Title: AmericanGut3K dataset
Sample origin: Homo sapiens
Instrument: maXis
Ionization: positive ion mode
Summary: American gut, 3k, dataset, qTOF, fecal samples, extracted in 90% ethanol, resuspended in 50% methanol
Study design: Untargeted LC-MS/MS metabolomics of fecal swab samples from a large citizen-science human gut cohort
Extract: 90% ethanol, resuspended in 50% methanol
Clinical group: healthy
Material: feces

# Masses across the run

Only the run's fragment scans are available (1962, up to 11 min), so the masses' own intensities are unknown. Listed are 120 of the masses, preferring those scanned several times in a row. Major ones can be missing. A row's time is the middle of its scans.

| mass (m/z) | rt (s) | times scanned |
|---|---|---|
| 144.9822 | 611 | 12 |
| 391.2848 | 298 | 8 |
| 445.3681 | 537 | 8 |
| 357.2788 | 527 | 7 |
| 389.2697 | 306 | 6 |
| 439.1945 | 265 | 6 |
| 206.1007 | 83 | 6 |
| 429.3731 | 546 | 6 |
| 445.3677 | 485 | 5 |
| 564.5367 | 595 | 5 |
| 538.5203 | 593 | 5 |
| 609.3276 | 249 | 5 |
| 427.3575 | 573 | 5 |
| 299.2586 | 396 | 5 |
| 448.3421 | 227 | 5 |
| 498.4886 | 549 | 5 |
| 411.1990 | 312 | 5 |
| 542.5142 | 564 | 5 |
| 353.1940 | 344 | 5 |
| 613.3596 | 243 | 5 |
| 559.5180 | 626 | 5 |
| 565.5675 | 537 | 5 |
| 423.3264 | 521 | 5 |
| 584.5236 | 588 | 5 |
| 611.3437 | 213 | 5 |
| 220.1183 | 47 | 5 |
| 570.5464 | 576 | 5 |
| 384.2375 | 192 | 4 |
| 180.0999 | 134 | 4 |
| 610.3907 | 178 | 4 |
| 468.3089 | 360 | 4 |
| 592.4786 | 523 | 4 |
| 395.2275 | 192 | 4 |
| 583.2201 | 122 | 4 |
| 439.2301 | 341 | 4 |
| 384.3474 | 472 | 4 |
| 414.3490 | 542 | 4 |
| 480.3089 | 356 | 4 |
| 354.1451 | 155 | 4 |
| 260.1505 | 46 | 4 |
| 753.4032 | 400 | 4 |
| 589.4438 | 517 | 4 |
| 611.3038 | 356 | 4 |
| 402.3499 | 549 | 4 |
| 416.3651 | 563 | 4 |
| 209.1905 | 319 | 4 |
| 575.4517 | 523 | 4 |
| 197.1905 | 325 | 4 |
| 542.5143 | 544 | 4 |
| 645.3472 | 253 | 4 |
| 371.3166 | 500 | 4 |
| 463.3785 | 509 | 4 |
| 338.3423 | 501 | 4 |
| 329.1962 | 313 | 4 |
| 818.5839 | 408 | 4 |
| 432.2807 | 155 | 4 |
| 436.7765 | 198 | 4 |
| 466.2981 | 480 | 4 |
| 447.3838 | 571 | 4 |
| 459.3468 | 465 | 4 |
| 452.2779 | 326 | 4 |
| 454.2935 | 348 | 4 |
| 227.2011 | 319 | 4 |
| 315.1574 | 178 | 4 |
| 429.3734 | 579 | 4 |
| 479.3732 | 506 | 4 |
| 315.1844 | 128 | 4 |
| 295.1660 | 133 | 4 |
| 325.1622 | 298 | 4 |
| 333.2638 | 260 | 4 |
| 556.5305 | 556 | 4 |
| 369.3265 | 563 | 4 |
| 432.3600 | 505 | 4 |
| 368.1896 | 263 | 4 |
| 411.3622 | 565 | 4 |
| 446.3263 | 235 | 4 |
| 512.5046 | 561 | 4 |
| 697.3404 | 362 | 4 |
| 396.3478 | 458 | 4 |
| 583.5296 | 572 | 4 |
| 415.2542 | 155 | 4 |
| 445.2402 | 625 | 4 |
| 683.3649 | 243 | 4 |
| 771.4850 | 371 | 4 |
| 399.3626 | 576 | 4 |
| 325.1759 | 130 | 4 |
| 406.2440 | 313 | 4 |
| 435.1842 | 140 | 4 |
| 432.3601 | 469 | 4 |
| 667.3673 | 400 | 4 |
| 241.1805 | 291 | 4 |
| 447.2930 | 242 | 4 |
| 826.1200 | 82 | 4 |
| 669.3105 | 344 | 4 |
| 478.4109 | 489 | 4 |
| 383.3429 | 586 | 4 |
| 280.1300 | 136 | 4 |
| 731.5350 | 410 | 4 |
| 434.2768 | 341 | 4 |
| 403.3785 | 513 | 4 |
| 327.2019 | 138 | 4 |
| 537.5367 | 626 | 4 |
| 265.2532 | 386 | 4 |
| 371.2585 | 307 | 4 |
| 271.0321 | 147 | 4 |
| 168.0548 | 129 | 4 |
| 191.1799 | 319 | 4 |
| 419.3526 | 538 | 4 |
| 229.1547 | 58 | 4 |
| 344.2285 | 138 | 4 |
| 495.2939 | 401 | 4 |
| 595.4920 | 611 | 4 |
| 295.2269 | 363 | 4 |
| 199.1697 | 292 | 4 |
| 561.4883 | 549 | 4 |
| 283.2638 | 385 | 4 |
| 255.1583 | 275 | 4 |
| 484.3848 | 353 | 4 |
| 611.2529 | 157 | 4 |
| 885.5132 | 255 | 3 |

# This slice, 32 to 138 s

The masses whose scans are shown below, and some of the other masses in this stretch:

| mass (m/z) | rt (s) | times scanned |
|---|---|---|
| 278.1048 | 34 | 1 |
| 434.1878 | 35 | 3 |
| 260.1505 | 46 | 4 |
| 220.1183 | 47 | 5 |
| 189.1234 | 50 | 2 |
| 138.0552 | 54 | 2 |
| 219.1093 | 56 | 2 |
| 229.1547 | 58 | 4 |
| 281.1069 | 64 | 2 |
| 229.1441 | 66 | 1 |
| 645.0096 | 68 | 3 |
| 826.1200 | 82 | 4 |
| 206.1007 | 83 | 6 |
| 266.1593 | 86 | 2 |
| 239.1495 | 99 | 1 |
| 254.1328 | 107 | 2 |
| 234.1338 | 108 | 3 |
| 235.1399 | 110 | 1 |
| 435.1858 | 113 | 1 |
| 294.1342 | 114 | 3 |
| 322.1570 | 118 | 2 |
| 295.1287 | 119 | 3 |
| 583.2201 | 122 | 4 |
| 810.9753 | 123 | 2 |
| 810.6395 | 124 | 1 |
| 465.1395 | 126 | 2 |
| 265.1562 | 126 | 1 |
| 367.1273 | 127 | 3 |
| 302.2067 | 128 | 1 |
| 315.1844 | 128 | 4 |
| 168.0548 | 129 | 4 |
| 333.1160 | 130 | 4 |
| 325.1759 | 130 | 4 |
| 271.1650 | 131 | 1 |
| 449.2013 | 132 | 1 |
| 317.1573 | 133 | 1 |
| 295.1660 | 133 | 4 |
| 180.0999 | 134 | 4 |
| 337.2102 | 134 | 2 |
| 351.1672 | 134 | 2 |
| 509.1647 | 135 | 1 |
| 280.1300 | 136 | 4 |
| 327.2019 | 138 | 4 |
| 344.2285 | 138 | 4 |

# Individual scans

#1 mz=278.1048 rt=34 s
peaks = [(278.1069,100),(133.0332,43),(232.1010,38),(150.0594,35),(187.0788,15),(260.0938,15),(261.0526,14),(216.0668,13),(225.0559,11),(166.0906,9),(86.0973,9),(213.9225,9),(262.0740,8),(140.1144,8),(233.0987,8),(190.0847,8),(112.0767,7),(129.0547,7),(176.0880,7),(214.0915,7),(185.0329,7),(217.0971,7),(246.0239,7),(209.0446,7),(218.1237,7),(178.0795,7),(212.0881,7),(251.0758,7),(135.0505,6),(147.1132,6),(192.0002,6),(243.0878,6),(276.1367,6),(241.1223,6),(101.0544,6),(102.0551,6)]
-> Losses from the precursor: H2O to 260.0938. Small ions: 129.0547 C6H9O3+, 102.0551 C4H8NO2+.

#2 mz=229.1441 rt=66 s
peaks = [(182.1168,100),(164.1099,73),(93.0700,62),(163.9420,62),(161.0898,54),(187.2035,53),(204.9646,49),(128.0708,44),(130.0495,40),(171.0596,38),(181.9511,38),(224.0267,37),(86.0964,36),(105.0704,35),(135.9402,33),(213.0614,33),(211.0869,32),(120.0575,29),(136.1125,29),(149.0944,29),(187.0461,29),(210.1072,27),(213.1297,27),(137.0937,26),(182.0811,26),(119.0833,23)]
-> Small ions: 136.1125 C9H14N+, 93.0700 C7H9+, 86.0964 C5H12N+.

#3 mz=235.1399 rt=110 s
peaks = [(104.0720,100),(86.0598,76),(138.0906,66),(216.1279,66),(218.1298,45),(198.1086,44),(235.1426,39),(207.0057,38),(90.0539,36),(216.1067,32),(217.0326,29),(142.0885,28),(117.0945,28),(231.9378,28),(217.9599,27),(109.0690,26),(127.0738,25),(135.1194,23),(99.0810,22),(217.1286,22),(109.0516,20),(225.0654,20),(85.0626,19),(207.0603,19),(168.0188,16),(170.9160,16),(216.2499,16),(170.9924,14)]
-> Small ions: 86.0598 C4H8NO+.

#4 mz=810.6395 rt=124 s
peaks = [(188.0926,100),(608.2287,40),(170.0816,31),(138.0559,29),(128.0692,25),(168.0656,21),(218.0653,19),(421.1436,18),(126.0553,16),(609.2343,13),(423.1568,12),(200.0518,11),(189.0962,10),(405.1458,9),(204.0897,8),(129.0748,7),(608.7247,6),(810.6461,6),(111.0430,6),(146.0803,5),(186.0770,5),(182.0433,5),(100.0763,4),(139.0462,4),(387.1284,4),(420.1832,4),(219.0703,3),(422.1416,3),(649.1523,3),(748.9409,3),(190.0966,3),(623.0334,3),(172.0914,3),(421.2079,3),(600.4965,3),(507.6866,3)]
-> Small ions: 170.0816 C8H12NO3+, 168.0656 C8H10NO3+, 126.0553 C6H8NO2+.

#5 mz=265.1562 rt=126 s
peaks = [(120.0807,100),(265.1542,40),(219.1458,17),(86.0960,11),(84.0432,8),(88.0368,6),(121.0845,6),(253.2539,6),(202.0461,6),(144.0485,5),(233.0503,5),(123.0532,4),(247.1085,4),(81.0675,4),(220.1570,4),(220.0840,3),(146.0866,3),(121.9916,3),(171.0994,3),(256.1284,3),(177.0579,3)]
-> Composition C14H21N2O3+; not identified further. This scan alone may not settle the call.
Peak formulas, by exact mass: 86.0960 = C5H12N+ (C9H9NO3 lost); 120.0807 = C8H10N+ (C6H11NO3 lost); 265.1542 = C14H21N2O3+ (precursor)

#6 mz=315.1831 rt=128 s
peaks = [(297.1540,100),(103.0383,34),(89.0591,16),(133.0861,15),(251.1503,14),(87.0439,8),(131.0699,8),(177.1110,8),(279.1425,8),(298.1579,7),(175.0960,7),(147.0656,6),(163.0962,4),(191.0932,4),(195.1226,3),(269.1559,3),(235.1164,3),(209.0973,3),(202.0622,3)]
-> Likely magnesium adduct ion: MgC15H31O3S+.

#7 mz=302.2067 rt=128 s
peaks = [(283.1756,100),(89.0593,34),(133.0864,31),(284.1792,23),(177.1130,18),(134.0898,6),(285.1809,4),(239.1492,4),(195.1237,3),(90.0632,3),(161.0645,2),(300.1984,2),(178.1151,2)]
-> Likely magnesium adduct ion: MgC16H31O2Na+.

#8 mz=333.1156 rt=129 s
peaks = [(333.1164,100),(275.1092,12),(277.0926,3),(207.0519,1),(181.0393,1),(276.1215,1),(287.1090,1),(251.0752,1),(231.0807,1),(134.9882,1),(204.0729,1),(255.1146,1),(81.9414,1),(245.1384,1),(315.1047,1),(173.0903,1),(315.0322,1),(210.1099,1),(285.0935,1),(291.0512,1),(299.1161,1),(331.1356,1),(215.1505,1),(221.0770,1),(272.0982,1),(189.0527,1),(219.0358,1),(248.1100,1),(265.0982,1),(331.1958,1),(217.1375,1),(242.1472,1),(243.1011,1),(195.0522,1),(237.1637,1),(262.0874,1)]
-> Tentative composition C12H22NaO9+.
Peak formulas, by exact mass: 251.0752 = C9H15O8+ (C3H7NaO lost); 275.1092 = C10H20NaO7+ (C2H2O2 lost); 277.0926 = C11H17O8+; 285.0935 = C11H18NaO7+ (CH4O2 lost); 287.1090 = C11H20NaO7+ (CH2O2 lost); 315.1047 = C12H20NaO8+ (H2O lost); 333.1164 = C12H22NaO9+ (precursor)

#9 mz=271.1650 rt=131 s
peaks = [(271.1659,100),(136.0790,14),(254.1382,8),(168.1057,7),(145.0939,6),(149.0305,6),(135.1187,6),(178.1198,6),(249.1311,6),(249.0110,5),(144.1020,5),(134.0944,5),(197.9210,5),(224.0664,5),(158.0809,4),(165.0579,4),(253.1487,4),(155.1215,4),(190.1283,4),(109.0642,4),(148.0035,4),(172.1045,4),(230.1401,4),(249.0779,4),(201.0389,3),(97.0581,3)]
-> Losses from the precursor: NH3 to 254.1382. Small ions: 158.0809 C7H12NO3+, 144.1020 C7H14NO2+.

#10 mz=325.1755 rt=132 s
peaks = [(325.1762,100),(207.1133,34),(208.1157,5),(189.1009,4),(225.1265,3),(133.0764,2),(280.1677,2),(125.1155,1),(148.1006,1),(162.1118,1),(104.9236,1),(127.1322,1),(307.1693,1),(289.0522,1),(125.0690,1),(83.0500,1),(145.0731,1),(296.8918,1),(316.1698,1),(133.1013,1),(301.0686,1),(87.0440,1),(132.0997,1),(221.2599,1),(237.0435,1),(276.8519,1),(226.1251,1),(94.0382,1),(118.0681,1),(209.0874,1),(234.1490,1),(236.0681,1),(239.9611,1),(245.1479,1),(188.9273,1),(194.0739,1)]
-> Likely formula C16H24N2O5 ([M+H]+, ion C16H25N2O5+). This scan alone may not settle the call.
Peak formulas, by exact mass: 133.0764 = C8H9N2+ (C8H16O5 lost); 207.1133 = C11H15N2O2+ (C5H10O3 lost)

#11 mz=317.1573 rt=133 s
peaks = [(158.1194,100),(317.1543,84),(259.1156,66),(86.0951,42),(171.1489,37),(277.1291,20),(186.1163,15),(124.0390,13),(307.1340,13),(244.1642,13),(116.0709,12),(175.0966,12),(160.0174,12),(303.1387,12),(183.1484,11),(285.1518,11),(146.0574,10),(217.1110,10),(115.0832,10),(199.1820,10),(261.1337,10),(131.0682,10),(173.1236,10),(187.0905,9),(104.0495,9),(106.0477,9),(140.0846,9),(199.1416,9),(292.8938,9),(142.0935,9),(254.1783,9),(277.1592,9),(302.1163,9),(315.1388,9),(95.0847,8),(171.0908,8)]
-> Small ions: 124.0390 C6H6NO2+, 116.0709 C5H10NO2+, 104.0495 C7H6N+.

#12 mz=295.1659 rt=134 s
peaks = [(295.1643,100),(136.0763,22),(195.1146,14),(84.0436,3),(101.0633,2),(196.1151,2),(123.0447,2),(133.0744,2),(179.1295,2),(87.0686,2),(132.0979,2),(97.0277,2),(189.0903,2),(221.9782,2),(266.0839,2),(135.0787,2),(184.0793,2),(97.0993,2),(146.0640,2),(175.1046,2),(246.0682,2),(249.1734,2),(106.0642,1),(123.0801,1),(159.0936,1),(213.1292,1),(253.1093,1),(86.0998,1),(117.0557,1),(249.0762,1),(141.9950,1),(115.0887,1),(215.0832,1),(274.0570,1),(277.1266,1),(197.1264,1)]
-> Likely formula C15H22N2O4 ([M+H]+, ion C15H23N2O4+).
Candidates for C15H22N2O4 [M+H]+, with the chance of each: H-Tyr-Leu-OH, CC(C)CC(NC(=O)C(N)Cc1ccc(O)cc1)C(=O)O, p=7%; H-Tyr-Ile-OH, CCC(C)C(NC(=O)C(N)Cc1ccc(O)cc1)C(=O)O, p=3%; not listed, p=90%
Peak formulas, by exact mass: 84.0436 = C4H6NO+; 97.0277 = C5H5O2+ (C10H18N2O2 lost); 106.0642 = C7H8N+ (C8H15NO4 lost); 123.0447 = C7H7O2+ (C8H16N2O2 lost); 123.0801 = C8H11O+ (C7H12N2O3 lost); 136.0763 = C8H10NO+ (C7H13NO3 lost); 189.0903 = C12H13O2+ (C3H10N2O2 lost); 295.1643 = C15H23N2O4+ (precursor)

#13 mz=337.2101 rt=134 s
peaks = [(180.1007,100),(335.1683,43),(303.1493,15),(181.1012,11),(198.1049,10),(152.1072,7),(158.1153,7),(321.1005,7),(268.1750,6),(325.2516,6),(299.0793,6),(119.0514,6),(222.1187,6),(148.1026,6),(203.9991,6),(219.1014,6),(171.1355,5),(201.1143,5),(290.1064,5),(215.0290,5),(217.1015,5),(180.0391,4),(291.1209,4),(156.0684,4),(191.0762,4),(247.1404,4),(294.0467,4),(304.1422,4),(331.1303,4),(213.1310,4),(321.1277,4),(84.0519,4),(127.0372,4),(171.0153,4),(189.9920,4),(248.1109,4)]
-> Composition C16H30N2NaO4+; not identified further. This scan alone may not settle the call.

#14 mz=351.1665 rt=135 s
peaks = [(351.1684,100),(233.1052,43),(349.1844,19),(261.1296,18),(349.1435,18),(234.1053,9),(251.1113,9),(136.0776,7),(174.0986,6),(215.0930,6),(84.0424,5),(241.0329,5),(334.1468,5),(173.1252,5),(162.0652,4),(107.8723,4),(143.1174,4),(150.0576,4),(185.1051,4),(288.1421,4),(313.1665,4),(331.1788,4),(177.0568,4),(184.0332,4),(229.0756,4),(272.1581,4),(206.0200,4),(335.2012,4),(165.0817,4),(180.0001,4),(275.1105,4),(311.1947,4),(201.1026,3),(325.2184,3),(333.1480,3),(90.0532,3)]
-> Tentative composition C16H23N4O5+.

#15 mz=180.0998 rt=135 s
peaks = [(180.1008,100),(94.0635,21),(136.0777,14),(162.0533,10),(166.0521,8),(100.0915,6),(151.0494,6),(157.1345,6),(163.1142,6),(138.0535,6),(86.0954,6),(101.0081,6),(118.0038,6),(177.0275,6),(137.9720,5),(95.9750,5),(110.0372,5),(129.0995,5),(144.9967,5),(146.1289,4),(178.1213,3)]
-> Tentative composition C8H15NNaO2+. This scan alone may not settle the call.

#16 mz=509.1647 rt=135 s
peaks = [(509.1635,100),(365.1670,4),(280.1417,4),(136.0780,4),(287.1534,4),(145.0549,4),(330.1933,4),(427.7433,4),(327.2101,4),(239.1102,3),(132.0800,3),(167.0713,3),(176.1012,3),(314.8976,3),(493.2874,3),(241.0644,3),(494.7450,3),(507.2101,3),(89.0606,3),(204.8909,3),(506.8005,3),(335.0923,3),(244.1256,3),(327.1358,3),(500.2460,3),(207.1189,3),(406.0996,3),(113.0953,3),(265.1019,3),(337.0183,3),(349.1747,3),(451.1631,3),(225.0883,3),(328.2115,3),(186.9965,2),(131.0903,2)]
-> Tentative composition C22H30NaO12+. This scan alone may not settle the call.

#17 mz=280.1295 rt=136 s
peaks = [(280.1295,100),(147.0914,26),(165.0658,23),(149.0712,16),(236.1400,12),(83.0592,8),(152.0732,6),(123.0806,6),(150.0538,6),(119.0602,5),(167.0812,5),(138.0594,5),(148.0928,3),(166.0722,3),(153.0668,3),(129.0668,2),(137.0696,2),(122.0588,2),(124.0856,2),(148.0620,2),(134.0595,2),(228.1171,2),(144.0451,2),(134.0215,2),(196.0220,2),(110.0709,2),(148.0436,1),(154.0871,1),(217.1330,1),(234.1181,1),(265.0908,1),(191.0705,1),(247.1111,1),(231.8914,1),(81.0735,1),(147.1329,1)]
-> Composition C13H18N3O4+; not identified further. This scan alone may not settle the call.
Candidates for C13H17N3O4 [M+H]+, with the chance of each: Cc1ncc(CO)c(C=NN2CCCC2C(=O)O)c1O (in silico), p=10%; not listed, p=90%
Peak formulas, by exact mass: 110.0709 = C5H8N3+ (C8H10O4 lost); 119.0602 = C7H7N2+ (C6H11NO4 lost); 123.0806 = C8H11O+ (C5H7N3O3 lost); 129.0668 = C5H9N2O2+ (C8H9NO2 lost); 134.0595 = C8H8NO+ (C5H10N2O3 lost); 144.0451 = C9H6NO+ (C4H12N2O3 lost); 147.0914 = C9H11N2+ (C4H7NO4 lost); 149.0712 = C8H9N2O+ (C5H9NO3 lost); 153.0668 = C7H9N2O2+ (C6H9NO2 lost); 154.0871 = C8H12NO2+ (C5H6N2O2 lost); 165.0658 = C8H9N2O2+ (C5H9NO2 lost); 167.0812 = C8H11N2O2+ (C5H7NO2 lost); 191.0705 = C11H11O3+ (C2H7N3O lost); 236.1400 = C12H18N3O2+ (CO2 lost); 280.1295 = C13H18N3O4+ (precursor)

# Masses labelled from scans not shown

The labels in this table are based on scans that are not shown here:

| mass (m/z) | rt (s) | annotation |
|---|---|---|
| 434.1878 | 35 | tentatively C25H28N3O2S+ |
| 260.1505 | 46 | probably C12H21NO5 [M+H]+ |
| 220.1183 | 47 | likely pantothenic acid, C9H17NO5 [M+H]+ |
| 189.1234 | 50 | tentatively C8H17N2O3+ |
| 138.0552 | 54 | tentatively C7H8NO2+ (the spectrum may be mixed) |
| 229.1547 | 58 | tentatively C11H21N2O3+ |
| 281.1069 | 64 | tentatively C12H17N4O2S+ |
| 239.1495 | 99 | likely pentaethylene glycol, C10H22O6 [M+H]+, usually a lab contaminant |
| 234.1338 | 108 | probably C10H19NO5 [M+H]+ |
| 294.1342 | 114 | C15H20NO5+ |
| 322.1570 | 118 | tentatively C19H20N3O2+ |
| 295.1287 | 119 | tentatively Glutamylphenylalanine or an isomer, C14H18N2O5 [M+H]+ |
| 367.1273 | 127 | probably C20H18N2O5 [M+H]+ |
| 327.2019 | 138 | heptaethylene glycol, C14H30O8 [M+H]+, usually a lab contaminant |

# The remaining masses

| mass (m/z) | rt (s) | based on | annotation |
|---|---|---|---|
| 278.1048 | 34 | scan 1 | unknown |
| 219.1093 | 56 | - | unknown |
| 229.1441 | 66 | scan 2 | unknown |
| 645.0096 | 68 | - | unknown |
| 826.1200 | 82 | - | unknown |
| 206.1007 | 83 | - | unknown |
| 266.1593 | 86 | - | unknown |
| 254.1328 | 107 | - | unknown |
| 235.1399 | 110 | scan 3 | unknown |
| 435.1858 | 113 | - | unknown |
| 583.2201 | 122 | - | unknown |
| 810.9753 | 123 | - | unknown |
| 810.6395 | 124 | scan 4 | unknown |
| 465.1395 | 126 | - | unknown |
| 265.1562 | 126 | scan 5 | probably C14H21N2O3+ |
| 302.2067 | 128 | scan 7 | probably a magnesium adduct ion |
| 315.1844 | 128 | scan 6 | probably a magnesium adduct ion |
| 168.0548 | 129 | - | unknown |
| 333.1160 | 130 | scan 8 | tentatively C12H22NaO9+ |
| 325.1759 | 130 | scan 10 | probably C16H24N2O5 [M+H]+ |
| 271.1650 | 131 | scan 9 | unknown |
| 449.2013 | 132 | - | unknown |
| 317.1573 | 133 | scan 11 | unknown |
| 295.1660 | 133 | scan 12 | probably C15H22N2O4 [M+H]+ |
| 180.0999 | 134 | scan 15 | tentatively C8H15NNaO2+ |
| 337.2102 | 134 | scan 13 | probably C16H30N2NaO4+ |
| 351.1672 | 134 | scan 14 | tentatively C16H23N4O5+ |
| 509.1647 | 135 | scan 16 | tentatively C22H30NaO12+ |
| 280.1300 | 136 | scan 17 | probably C13H18N3O4+ |
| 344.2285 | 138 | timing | probably [M+NH4]+ of the molecule that gives 327.2019 (heptaethylene glycol), usually a lab contaminant |

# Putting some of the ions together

- At 138 s, 2 masses probably come from one molecule, heptaethylene glycol (C14H30O8), usually a lab contaminant: 327.2019 [M+H]+ and 344.2285 [M+NH4]+.